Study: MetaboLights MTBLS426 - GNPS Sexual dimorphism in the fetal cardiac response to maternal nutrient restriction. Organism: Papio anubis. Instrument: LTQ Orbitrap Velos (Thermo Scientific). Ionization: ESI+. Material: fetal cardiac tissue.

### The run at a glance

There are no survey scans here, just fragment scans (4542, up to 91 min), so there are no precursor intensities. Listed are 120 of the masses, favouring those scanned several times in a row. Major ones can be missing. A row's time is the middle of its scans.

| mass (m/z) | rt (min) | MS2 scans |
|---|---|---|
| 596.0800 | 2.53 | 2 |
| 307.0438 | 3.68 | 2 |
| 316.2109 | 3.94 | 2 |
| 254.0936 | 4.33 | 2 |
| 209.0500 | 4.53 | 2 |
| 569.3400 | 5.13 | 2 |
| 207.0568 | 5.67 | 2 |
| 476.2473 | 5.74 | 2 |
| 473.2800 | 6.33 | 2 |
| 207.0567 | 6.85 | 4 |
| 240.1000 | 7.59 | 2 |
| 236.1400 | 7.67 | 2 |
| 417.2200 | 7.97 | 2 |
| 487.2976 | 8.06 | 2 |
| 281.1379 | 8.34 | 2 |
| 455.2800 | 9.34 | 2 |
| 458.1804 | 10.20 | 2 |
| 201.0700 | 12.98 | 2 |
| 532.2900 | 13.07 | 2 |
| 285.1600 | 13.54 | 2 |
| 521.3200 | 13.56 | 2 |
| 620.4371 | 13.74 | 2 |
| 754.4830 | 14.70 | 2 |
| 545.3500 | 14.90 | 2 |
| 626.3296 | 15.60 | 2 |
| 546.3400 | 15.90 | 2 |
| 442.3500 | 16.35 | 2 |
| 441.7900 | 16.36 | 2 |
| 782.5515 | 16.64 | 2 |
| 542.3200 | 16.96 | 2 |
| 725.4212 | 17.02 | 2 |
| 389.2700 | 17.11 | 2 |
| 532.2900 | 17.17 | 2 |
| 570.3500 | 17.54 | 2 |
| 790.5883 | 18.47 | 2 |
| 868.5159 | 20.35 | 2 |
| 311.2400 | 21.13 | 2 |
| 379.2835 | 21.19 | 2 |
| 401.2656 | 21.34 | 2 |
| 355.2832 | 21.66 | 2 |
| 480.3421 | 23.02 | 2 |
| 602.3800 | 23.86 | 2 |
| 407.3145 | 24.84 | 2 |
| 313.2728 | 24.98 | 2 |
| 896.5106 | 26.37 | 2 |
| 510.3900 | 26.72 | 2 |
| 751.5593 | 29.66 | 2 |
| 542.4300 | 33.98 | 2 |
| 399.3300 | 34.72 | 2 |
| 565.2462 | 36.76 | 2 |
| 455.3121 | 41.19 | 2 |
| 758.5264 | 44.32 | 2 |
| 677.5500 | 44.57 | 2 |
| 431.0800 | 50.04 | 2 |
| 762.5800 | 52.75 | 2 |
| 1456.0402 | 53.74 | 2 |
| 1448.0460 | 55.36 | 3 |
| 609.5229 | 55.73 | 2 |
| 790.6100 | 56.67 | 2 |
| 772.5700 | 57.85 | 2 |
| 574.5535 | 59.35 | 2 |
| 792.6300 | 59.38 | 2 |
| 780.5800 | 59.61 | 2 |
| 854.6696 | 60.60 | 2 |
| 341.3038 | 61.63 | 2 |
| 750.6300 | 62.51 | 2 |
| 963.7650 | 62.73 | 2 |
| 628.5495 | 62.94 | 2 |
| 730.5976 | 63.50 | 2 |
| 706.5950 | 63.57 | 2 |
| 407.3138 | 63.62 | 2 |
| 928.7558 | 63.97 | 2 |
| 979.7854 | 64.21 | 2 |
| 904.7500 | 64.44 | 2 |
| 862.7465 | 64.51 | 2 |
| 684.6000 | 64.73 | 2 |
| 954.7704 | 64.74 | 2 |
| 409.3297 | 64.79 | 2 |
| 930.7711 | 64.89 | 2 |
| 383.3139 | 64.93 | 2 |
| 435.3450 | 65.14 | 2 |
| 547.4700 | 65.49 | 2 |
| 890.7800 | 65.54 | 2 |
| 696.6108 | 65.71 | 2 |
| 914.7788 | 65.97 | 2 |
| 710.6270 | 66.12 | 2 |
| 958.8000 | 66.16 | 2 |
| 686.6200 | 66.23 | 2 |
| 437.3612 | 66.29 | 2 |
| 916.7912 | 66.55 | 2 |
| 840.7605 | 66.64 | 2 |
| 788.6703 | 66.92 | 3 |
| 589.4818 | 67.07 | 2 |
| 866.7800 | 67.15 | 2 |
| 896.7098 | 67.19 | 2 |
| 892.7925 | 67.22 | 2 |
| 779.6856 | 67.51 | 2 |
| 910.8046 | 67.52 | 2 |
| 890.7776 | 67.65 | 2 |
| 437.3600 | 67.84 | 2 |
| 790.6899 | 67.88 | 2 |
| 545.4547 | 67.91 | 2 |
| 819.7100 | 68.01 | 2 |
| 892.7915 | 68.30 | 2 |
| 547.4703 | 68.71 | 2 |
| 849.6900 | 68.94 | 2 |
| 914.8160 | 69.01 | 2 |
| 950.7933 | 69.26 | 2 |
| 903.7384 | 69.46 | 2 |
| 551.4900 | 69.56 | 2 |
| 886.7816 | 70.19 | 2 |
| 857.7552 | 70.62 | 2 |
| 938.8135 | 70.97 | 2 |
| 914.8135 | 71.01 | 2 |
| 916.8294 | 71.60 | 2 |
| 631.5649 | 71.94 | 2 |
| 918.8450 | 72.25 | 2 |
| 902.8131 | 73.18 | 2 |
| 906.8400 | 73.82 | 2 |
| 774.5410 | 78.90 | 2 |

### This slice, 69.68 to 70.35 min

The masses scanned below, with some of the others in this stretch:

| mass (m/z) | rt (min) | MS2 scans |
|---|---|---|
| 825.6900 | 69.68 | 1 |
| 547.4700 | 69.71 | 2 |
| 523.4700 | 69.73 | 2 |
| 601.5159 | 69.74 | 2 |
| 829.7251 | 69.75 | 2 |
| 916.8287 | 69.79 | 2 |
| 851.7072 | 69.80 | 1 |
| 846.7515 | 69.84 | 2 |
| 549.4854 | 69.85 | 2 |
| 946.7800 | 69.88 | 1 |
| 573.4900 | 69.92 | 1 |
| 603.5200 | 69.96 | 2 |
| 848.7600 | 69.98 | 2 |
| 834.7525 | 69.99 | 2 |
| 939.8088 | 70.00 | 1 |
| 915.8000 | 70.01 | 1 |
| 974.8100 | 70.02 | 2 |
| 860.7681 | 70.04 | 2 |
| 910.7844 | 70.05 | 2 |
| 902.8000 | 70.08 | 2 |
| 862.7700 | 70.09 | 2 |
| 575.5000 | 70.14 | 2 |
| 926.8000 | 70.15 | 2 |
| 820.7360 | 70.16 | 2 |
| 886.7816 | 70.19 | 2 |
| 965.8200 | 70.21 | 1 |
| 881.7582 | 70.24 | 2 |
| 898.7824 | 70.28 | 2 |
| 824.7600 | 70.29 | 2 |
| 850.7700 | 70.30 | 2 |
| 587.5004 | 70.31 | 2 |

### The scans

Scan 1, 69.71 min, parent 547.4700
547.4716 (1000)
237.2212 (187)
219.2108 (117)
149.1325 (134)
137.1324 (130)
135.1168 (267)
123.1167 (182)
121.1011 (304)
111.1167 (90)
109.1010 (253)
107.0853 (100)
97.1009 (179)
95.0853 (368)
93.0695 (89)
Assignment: C35H63O4+; most likely C35H64O5 as [M+H-H2O]+. No structure assigned. Likely class: Glycerolipids.
Peaks:
  m/z 547.4716 precursor
  m/z 237.2212 C16H29O+
  m/z 219.2108 C16H27+
  m/z 149.1325 C11H17+
  m/z 137.1324 C10H17+
  m/z 135.1168 C10H15+
  m/z 123.1167 C9H15+
  m/z 121.1011 C9H13+
  m/z 111.1167 C8H15+
  m/z 109.1010 C8H13+
  m/z 107.0853 C8H11+
  m/z 97.1009 C7H13+
  m/z 95.0853 C7H11+
  m/z 93.0695 C7H9+

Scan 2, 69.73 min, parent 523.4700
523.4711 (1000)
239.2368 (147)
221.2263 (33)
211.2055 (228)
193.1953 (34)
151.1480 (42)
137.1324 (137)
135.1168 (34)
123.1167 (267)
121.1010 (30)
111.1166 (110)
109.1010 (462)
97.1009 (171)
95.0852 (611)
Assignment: Best ion formula, uncertain: C33H63O4+.
Peaks:
  m/z 523.4711 precursor
  m/z 239.2368 C16H31O+
  m/z 221.2263 C16H29+
  m/z 211.2055 C14H27O+
  m/z 193.1953 C14H25+
  m/z 151.1480 C11H19+
  m/z 137.1324 C10H17+
  m/z 135.1168 C10H15+
  m/z 123.1167 C9H15+
  m/z 121.1010 C9H13+
  m/z 111.1166 C8H15+
  m/z 109.1010 C8H13+
  m/z 97.1009 C7H13+
  m/z 95.0852 C7H11+

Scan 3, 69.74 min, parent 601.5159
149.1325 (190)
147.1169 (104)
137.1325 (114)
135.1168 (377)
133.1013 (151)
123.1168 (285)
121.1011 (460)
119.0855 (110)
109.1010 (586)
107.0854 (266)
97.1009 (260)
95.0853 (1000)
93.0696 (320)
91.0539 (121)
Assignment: C39H69O4+; most likely C39H70O5 as [M+H-H2O]+. No structure assigned.
Peaks:
  m/z 149.1325 C11H17+
  m/z 147.1169 C11H15+
  m/z 137.1325 C10H17+
  m/z 135.1168 C10H15+
  m/z 133.1013 C10H13+
  m/z 123.1168 C9H15+
  m/z 121.1011 C9H13+
  m/z 119.0855 C9H11+
  m/z 109.1010 C8H13+
  m/z 107.0854 C8H11+
  m/z 97.1009 C7H13+
  m/z 95.0853 C7H11+
  m/z 93.0696 C7H9+
  m/z 91.0539 C7H7+

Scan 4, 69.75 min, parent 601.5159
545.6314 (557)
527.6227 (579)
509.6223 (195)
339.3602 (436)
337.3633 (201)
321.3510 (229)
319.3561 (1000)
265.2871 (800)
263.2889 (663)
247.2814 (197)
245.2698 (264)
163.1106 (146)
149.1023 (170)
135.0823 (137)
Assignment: Best ion formula, uncertain: C39H69O4+. A better scan would help confirm this. Some main peaks are unassigned, so the spectrum may be mixed.

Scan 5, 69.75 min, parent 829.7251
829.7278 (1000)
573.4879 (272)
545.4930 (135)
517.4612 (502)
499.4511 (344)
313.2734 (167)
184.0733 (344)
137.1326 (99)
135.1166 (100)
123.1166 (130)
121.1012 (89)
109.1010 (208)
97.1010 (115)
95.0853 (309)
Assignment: Small ions: 137.1326 C10H17+, 135.1166 C10H15+, 123.1166 C9H15+, 121.1012 C9H13+, 109.1010 C8H13+, 97.1010 C7H13+, 95.0853 C7H11+.

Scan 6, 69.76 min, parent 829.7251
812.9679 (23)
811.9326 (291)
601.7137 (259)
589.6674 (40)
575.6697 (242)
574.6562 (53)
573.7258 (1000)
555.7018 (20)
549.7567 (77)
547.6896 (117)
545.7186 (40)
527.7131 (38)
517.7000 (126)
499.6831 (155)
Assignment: Composition C53H97O6+; not identified further. A better scan would help confirm this.

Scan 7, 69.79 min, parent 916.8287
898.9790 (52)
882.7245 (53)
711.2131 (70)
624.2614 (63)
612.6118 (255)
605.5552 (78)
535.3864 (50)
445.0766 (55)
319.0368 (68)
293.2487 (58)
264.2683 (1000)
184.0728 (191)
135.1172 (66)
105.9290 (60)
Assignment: Composition C58H110NO6+; not identified further.
Peaks:
  m/z 293.2487 C19H33O2+
  m/z 264.2683 C18H34N+
  m/z 135.1172 C10H15+

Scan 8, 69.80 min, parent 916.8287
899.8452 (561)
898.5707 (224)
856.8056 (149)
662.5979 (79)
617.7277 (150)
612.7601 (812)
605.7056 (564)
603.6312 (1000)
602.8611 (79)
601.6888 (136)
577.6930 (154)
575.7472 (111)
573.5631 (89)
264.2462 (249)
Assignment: Best ion formula, uncertain: C58H110NO6+.

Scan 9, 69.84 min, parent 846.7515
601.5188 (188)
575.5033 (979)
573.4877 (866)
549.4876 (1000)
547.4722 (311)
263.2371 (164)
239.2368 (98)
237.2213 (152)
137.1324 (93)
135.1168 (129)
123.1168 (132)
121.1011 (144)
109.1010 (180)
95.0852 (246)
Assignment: Lipid: TG 50:3 (C53H96O6, [M+NH4]+).
Peaks:
  m/z 601.5188 C39H69O4+
  m/z 575.5033 C37H67O4+
  m/z 573.4877 C37H65O4+
  m/z 549.4876 C35H65O4+
  m/z 547.4722 C35H63O4+
  m/z 263.2371 C18H31O+
  m/z 239.2368 C16H31O+
  m/z 237.2213 C16H29O+
  m/z 137.1324 C10H17+
  m/z 135.1168 C10H15+
  m/z 123.1168 C9H15+
  m/z 121.1011 C9H13+
  m/z 109.1010 C8H13+
  m/z 95.0852 C7H11+

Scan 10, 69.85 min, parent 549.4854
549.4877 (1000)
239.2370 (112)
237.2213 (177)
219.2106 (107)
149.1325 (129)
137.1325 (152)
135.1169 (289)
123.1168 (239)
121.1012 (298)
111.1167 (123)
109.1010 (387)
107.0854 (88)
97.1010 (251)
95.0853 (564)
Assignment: C35H65O4+; most likely C35H66O5 as [M+H-H2O]+. No structure assigned. Likely class: Glycerolipids.
Peaks:
  m/z 549.4877 precursor
  m/z 239.2370 C16H31O+
  m/z 237.2213 C16H29O+
  m/z 219.2106 C16H27+
  m/z 149.1325 C11H17+
  m/z 137.1325 C10H17+
  m/z 135.1169 C10H15+
  m/z 123.1168 C9H15+
  m/z 121.1012 C9H13+
  m/z 111.1167 C8H15+
  m/z 109.1010 C8H13+
  m/z 107.0854 C8H11+
  m/z 97.1010 C7H13+
  m/z 95.0853 C7H11+

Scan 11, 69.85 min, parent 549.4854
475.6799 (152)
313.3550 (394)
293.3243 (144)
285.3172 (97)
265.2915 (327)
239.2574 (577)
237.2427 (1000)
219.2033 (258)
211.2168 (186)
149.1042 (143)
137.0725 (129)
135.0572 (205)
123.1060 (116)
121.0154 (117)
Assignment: Composition C35H65O4+; not identified further. A better scan would help confirm this. Some main peaks are unassigned, so the spectrum may be mixed.

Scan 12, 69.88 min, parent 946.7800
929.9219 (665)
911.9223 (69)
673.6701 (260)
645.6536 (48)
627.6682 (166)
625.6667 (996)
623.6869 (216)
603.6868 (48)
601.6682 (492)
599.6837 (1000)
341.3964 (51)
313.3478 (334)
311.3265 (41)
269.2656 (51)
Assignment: Best ion formula, uncertain: C61H104NO6+.

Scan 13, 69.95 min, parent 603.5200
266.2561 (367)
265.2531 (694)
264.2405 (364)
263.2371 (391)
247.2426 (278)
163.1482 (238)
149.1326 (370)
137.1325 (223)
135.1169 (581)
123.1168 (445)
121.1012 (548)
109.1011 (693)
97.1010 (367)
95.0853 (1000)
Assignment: Small ions: 163.1482 C12H19+, 149.1326 C11H17+, 137.1325 C10H17+, 135.1169 C10H15+, 123.1168 C9H15+, 121.1012 C9H13+, 109.1011 C8H13+, 97.1010 C7H13+, 95.0853 C7H11+. Candidate ion formulas, none certain: C35H71O7+, score 0.23.

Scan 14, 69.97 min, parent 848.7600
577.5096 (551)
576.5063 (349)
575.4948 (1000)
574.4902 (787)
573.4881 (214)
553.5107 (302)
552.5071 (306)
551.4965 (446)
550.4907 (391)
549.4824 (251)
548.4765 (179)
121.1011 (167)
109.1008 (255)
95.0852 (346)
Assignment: Best ion formula, uncertain: C53H100NO6+. What was isolated is the M+2 isotope of that ion.

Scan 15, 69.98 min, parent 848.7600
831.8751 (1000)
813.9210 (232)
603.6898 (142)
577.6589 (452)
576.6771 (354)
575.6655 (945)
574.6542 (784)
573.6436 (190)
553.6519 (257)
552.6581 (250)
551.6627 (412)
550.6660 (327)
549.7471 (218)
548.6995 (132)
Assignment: Best ion formula, uncertain: C53H100NO6+. What was isolated is the M+2 isotope of that ion.

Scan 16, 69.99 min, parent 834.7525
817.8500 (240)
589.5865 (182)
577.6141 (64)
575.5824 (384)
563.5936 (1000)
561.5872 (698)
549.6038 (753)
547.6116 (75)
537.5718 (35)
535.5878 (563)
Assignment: Composition C52H100NO6+; not identified further. A better scan would help confirm this.

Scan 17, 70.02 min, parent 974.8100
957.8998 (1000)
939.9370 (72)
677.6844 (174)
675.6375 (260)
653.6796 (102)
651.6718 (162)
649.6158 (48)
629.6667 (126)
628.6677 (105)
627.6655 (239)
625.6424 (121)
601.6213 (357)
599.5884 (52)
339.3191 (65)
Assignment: Composition C63H108NO6+; not identified further. A better scan would help confirm this.

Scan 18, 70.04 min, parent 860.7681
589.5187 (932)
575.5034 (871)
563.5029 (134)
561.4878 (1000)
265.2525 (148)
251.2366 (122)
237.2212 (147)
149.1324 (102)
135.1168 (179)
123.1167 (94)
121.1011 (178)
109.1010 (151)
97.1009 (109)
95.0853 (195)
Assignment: Lipid: TG 51:3 (C54H98O6, [M+NH4]+).
Peaks:
  m/z 589.5187 C38H69O4+
  m/z 575.5034 C37H67O4+
  m/z 563.5029 C36H67O4+
  m/z 561.4878 C36H65O4+
  m/z 265.2525 C18H33O+
  m/z 251.2366 C17H31O+
  m/z 237.2212 C16H29O+
  m/z 149.1324 C11H17+
  m/z 135.1168 C10H15+
  m/z 123.1167 C9H15+
  m/z 121.1011 C9H13+
  m/z 109.1010 C8H13+
  m/z 97.1009 C7H13+
  m/z 95.0853 C7H11+

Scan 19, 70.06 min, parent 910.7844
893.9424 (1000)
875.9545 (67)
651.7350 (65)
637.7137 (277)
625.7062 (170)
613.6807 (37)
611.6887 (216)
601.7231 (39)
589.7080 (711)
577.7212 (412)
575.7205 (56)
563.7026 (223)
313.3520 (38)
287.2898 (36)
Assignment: Best ion formula, uncertain: C58H104NO6+.

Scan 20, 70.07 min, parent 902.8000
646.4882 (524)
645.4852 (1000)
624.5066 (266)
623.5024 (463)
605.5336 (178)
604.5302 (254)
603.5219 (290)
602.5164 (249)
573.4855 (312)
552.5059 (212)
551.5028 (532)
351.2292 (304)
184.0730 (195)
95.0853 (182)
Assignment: Small ions: 95.0853 C7H11+.

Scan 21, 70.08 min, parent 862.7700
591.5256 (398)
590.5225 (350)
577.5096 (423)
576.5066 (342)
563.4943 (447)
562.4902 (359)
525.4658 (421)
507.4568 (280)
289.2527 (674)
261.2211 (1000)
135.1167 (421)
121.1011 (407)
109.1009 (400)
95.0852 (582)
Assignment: Best ion formula, uncertain: C54H102NO6+. What was isolated is the M+2 isotope of that ion.

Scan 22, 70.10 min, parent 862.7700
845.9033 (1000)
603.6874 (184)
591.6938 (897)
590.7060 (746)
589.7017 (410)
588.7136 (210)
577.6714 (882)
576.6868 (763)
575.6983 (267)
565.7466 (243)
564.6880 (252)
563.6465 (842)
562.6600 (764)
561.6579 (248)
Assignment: Best ion formula, uncertain: C54H102NO6+. What was isolated is the M+2 isotope of that ion.

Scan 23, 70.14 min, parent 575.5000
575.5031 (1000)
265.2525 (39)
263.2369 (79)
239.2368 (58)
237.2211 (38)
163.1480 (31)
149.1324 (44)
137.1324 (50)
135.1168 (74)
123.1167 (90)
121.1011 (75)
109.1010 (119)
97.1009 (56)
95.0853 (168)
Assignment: C37H67O4+; most likely C37H68O5 as [M+H-H2O]+. No structure assigned. Likely class: Glycerolipids.
Peaks:
  m/z 575.5031 precursor
  m/z 265.2525 C18H33O+
  m/z 263.2369 C18H31O+
  m/z 239.2368 C16H31O+
  m/z 237.2211 C16H29O+
  m/z 163.1480 C12H19+
  m/z 149.1324 C11H17+
  m/z 137.1324 C10H17+
  m/z 135.1168 C10H15+
  m/z 123.1167 C9H15+
  m/z 121.1011 C9H13+
  m/z 109.1010 C8H13+
  m/z 97.1009 C7H13+
  m/z 95.0853 C7H11+

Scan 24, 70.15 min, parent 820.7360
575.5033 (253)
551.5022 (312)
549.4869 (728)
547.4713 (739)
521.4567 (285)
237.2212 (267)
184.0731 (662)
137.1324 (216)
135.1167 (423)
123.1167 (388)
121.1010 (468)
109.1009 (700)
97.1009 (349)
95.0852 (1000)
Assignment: Level 3: TG 48:2 | C51H94O6 | [M+NH4]+.
Peaks:
  m/z 575.5033 C37H67O4+
  m/z 551.5022 C35H67O4+
  m/z 549.4869 C35H65O4+
  m/z 547.4713 C35H63O4+
  m/z 521.4567 C33H61O4+
  m/z 237.2212 C16H29O+
  m/z 137.1324 C10H17+
  m/z 135.1167 C10H15+
  m/z 123.1167 C9H15+
  m/z 121.1010 C9H13+
  m/z 109.1009 C8H13+
  m/z 97.1009 C7H13+
  m/z 95.0852 C7H11+

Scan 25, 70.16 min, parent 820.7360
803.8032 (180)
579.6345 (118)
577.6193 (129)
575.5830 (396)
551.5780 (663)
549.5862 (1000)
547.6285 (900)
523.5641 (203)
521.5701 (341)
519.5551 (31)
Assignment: Best ion formula, uncertain: C51H98NO6+.

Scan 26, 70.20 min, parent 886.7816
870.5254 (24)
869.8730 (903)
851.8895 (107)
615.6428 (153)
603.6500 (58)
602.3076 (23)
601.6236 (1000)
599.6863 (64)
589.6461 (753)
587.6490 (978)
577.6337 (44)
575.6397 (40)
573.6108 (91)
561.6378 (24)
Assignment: Best ion formula, uncertain: C56H104NO6+.

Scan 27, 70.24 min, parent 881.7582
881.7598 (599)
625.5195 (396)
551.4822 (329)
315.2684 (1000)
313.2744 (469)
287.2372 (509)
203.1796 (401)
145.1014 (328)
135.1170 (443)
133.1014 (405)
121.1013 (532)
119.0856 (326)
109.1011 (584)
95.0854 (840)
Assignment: C57H101O6+; most likely C57H100O6 as [M+H]+. No structure assigned. Likely class: Glycerolipids.
Peaks:
  m/z 881.7598 precursor
  m/z 625.5195 C41H69O4+
  m/z 551.4822 C38H63O2+
  m/z 315.2684 C22H35O+
  m/z 313.2744 C19H37O3+
  m/z 287.2372 C20H31O+
  m/z 203.1796 C15H23+
  m/z 145.1014 C11H13+
  m/z 135.1170 C10H15+
  m/z 133.1014 C10H13+
  m/z 121.1013 C9H13+
  m/z 119.0856 C9H11+
  m/z 109.1011 C8H13+
  m/z 95.0854 C7H11+

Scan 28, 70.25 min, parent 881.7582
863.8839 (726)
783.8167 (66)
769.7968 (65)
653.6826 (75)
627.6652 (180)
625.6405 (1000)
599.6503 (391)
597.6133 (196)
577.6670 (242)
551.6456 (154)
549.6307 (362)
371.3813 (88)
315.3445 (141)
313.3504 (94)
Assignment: Best ion formula, uncertain: C57H101O6+. A better scan would help confirm this. Some main peaks are unassigned, so the spectrum may be mixed.

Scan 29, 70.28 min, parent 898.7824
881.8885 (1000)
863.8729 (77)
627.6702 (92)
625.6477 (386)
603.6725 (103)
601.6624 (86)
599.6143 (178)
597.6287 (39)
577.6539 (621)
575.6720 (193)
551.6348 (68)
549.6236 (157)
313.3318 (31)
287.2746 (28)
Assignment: Best ion formula, uncertain: C57H104NO6+.

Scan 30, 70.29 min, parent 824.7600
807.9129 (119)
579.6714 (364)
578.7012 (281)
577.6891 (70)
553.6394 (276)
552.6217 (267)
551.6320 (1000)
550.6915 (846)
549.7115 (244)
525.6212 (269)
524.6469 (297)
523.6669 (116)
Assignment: Best ion formula, uncertain: C51H100NO6+. What was isolated is the M+2 isotope of that ion.

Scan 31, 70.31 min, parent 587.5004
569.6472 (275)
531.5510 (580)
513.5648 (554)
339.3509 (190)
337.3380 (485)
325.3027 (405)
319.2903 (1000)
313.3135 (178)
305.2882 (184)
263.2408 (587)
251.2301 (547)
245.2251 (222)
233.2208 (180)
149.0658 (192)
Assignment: Composition C38H67O4+; not identified further. A better scan would help confirm this. Some main peaks are unassigned, so the spectrum may be mixed.

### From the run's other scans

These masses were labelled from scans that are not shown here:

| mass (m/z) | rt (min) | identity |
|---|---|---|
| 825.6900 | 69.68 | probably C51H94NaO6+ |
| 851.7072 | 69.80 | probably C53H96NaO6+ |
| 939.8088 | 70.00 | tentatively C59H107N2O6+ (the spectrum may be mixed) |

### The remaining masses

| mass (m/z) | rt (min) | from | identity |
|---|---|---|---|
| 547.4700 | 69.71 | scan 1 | probably C35H64O5 [M+H-H2O]+ |
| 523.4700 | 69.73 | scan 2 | tentatively C33H63O4+ |
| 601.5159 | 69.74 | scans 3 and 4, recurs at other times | probably C39H70O5 [M+H-H2O]+ (perhaps background, or a peak's tail) |
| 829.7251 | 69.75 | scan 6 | probably C53H97O6+ |
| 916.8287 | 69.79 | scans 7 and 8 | C58H110NO6+ |
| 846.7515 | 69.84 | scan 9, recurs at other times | TG 50:3, C53H96O6 [M+NH4]+ (perhaps background, or a peak's tail) |
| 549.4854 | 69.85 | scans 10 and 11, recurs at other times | probably C35H66O5 [M+H-H2O]+ (perhaps background, or a peak's tail) |
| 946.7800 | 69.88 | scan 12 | tentatively C61H104NO6+ |
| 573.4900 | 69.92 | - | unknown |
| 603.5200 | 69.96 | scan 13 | unknown |
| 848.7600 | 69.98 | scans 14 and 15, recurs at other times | perhaps an isotope peak of C53H100NO6+ (perhaps background, or a peak's tail) |
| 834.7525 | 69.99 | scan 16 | probably C52H100NO6+ |
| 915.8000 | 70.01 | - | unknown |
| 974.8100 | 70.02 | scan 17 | probably C63H108NO6+ |
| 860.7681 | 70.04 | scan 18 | TG 51:3, C54H98O6 [M+NH4]+ |
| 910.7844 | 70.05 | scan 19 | tentatively C58H104NO6+ |
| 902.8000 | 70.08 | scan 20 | unknown |
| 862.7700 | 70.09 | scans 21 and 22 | perhaps an isotope peak of C54H102NO6+ |
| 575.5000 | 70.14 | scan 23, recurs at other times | probably C37H68O5 [M+H-H2O]+ (perhaps background, or a peak's tail) |
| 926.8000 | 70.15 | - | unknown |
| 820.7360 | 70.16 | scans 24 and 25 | TG 48:2, C51H94O6 [M+NH4]+ |
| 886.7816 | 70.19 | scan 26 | tentatively C56H104NO6+ |
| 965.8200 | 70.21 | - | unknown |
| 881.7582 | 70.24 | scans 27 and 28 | probably C57H100O6 [M+H]+ |
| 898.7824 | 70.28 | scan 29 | tentatively C57H104NO6+ |
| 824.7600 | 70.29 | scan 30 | perhaps an isotope peak of C51H100NO6+ |
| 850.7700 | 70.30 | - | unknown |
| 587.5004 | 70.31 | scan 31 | probably C38H67O4+ (the spectrum may be mixed) |